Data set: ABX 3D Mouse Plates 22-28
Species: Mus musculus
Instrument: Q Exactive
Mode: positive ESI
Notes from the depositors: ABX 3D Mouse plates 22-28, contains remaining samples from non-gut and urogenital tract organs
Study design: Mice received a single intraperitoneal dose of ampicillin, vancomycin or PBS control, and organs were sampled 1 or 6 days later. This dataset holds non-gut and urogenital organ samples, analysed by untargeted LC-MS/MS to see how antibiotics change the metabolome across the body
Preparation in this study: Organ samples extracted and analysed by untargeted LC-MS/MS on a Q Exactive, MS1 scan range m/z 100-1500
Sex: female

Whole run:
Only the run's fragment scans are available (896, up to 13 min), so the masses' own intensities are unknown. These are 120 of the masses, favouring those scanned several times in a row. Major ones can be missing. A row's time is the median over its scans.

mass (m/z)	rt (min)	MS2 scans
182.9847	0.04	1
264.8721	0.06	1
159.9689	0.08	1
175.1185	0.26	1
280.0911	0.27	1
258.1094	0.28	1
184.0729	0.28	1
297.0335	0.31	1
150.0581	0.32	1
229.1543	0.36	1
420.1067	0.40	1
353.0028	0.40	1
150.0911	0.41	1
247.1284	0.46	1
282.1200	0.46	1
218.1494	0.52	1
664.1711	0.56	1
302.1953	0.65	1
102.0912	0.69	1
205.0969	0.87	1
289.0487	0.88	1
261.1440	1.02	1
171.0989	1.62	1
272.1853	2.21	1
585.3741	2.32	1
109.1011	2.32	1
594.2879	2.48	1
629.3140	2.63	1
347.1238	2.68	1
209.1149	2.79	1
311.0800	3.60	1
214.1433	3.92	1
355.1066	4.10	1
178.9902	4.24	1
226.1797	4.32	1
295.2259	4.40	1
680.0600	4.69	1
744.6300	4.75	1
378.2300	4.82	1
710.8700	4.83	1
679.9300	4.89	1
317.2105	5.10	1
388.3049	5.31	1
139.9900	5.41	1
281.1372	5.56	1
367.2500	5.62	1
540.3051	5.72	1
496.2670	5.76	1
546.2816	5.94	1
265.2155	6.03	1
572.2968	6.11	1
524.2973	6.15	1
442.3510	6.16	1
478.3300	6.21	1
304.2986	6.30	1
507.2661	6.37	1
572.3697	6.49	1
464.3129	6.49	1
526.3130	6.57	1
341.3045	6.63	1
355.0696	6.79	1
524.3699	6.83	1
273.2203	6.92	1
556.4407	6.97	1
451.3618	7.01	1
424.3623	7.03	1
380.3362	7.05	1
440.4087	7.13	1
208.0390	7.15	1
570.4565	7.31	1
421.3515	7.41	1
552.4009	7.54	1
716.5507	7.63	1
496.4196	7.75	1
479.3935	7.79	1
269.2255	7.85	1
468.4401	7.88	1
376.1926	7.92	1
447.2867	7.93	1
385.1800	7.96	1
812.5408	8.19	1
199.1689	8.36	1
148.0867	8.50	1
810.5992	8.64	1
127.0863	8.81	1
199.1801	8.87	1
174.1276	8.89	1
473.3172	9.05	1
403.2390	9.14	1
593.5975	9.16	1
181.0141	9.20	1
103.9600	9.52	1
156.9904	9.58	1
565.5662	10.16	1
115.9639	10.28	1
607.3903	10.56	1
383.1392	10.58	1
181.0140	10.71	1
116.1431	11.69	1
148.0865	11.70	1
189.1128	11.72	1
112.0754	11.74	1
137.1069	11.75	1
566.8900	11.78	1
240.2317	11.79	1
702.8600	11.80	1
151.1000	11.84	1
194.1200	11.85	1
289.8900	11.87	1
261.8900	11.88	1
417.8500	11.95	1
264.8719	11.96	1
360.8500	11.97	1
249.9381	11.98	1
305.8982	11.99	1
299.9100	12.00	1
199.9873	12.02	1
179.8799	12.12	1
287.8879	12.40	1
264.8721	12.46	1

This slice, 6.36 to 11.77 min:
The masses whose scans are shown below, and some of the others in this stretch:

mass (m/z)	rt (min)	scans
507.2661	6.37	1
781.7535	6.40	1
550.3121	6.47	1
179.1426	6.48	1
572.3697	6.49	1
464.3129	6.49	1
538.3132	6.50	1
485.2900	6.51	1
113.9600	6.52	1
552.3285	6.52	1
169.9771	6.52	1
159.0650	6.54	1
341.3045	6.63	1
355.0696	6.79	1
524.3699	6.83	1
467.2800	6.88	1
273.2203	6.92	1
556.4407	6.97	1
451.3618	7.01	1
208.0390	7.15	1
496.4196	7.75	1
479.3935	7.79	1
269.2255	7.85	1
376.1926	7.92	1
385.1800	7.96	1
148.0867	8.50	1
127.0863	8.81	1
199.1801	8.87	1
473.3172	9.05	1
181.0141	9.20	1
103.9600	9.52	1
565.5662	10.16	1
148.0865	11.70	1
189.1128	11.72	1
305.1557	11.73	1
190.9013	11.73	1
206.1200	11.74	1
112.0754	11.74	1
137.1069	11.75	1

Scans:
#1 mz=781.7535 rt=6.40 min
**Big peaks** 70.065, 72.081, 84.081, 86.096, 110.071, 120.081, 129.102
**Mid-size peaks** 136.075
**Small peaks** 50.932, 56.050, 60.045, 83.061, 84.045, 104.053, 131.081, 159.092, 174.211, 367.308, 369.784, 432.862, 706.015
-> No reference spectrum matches. No formula scored well. Fragments with one fitting formula: 159.092 C10H11N2+, 136.075 C8H10NO+, 131.081 C5H11N2O2+, 129.102 C6H13N2O+, 120.081 C8H10N+, 110.071 C5H8N3+, 86.096 C5H12N+, 84.081 C5H10N+, 84.045 C4H6NO+, 83.061 C4H7N2+, 72.081 C4H10N+, 70.065 C4H8N+, 60.045 C2H6NO+, 56.050 C3H6N+.

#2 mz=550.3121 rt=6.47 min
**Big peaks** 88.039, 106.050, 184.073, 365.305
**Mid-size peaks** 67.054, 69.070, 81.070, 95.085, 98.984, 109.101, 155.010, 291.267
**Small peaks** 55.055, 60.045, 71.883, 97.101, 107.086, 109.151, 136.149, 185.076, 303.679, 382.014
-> Likely the lipid LPS 20:2 (C26H48NO9P, [M+H]+). (p = 0.73).
Fragment ions:
- 365.305 C23H41O3+ (loss of C3H8NO6P)
- 291.267 C20H35O+
- 184.073 C5H15NO4P+
- 155.010 C3H8O5P+
- 109.101 C8H13+
- 107.086 C8H11+
- 106.050 C3H8NO3+
- 98.984 H4O4P+
- 97.101 C7H13+
- 95.085 C7H11+
- 88.039 C3H6NO2+
- 81.070 C6H9+
- 69.070 C5H9+
- 67.054 C5H7+
- 60.045 C2H6NO+
- 55.055 C4H7+

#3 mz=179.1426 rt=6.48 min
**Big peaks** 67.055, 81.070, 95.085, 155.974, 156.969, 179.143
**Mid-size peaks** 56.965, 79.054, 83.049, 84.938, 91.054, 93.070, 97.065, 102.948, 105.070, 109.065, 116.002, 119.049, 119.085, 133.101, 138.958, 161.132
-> Ion formula C12H19O+; adduct and structure open. (p = 1.00).
Fragment ions:
- 179.143 C12H19O+ precursor
- 161.132 C12H17+ (loss of H2O)
- 133.101 C10H13+ (loss of C2H6O)
- 119.085 C9H11+ (loss of C3H8O)
- 109.065 C7H9O+ (loss of C5H10)
- 105.070 C8H9+ (loss of C4H10O)
- 97.065 C6H9O+ (loss of C6H10)
- 95.085 C7H11+ (loss of C5H8O)
- 93.070 C7H9+ (loss of C5H10O)
- 91.054 C7H7+ (loss of C5H12O)
- 83.049 C5H7O+ (loss of C7H12)
- 81.070 C6H9+ (loss of C6H10O)
- 79.054 C6H7+ (loss of C6H12O)
- 67.055 C5H7+ (loss of C7H12O)

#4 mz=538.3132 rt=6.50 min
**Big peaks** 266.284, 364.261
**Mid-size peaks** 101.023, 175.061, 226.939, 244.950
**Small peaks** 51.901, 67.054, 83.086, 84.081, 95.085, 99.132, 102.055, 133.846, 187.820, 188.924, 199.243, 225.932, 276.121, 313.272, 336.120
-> Likely the lipid PE 20:1;O (C25H48NO9P, [M+H]+). This scan alone may not settle the call. (p = 0.74).
Fragment ions:
- 364.261 C18H39NO4P+ (loss of C7H10O5)
- 336.120 C13H23NO7P+
- 313.272 C19H37O3+
- 276.121 C8H23NO7P+
- 266.284 C18H36N+
- 175.061 C7H11O5+
- 102.055 C4H8NO2+
- 101.023 C4H5O3+
- 95.085 C7H11+
- 84.081 C5H10N+
- 83.086 C6H11+
- 67.054 C5H7+

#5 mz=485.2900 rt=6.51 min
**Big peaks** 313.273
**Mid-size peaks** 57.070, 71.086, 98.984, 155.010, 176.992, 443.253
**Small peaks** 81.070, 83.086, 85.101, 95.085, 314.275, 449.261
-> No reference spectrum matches. No formula scored well. Fragments with one fitting formula: 95.085 C7H11+, 85.101 C6H13+, 71.086 C5H11+, 57.070 C4H9+.

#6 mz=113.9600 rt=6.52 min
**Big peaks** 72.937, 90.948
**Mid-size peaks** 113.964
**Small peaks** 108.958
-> Likely inorganic or metal-containing ion. (p = 0.80)

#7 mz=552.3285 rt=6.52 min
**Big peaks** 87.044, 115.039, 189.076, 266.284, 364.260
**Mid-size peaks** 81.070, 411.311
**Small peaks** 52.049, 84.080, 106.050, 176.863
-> Ion formula probably C26H51NO9P+. (p = 0.58).
Fragment ions:
- 411.311 C24H43O5+ (loss of C2H8NO4P)
- 364.260 C18H39NO4P+ (loss of C8H12O5)
- 266.284 C18H36N+
- 189.076 C8H13O5+
- 115.039 C5H7O3+
- 106.050 C3H8NO3+
- 87.044 C4H7O2+
- 84.080 C5H10N+
- 81.070 C6H9+

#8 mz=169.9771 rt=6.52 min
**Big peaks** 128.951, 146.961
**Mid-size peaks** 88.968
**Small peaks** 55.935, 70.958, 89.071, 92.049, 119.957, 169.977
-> Likely inorganic or metal-containing ion. (p = 0.80)

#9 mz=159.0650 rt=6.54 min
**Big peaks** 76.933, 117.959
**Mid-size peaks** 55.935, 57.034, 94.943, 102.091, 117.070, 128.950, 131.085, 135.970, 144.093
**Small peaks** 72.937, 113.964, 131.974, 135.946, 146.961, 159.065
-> Ion formula probably C7H11O4+. This scan alone may not settle the call. Much of the strong signal is not assigned to this ion.

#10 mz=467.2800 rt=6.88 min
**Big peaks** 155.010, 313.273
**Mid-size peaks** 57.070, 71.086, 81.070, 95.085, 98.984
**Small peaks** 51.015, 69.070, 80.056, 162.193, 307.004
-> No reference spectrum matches. No formula scored well. Fragments with one fitting formula: 95.085 C7H11+, 81.070 C6H9+, 71.086 C5H11+, 57.070 C4H9+.

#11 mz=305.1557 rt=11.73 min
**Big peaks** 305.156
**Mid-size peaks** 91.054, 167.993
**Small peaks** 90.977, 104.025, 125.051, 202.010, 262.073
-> Ion formula probably C12H26NaO7+. This ion alone may not settle the call.

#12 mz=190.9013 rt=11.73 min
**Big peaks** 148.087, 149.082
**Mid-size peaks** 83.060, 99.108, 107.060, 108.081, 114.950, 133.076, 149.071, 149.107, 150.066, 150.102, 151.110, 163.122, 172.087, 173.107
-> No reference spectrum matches. No formula scored well.

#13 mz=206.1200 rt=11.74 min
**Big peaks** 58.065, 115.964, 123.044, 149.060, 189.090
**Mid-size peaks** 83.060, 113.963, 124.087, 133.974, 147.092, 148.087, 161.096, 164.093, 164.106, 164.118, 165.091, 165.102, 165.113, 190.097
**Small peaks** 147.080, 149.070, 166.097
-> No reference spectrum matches. No formula scored well. Fragments with one fitting formula: 58.065 C3H8N+.

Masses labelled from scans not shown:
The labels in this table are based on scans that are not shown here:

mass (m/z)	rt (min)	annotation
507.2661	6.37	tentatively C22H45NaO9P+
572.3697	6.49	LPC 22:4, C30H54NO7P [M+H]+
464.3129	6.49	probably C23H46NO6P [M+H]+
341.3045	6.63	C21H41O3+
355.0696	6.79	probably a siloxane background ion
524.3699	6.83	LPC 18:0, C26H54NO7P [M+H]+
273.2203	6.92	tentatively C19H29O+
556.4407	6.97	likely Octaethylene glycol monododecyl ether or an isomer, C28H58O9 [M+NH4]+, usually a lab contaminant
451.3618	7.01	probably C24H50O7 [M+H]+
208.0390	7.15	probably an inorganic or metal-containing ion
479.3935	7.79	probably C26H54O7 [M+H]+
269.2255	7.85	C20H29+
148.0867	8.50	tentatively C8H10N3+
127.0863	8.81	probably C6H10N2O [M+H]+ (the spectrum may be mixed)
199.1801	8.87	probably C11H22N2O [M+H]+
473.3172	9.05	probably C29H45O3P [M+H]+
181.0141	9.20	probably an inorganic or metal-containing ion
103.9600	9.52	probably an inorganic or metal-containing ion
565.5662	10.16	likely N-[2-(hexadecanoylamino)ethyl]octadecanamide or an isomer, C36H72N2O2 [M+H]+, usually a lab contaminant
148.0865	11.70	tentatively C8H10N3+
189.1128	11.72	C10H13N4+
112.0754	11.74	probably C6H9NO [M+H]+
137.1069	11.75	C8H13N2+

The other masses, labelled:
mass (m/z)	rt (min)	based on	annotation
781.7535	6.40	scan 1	unknown
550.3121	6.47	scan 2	likely LPS 20:2, C26H48NO9P [M+H]+
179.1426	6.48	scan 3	C12H19O+
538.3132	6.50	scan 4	likely PE 20:1;O, C25H48NO9P [M+H]+
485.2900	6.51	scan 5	unknown
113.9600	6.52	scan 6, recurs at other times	probably an inorganic or metal-containing ion (perhaps background, or a peak's tail)
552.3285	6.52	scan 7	tentatively C26H51NO9P+
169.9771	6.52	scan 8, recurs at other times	probably an inorganic or metal-containing ion (perhaps background, or a peak's tail)
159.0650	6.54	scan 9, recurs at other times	tentatively C7H11O4+ (the spectrum may be mixed) (perhaps background, or a peak's tail)
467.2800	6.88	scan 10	unknown
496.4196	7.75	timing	probably [M+NH4]+ of the molecule that gives 479.3935 (C26H54O7)
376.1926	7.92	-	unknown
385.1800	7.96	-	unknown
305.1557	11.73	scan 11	tentatively C12H26NaO7+
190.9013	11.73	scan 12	unknown
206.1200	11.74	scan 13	unknown

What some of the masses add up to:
- At 7.79 min, 2 masses probably come from one molecule, C26H54O7: 479.3935 [M+H]+ and 496.4196 [M+NH4]+.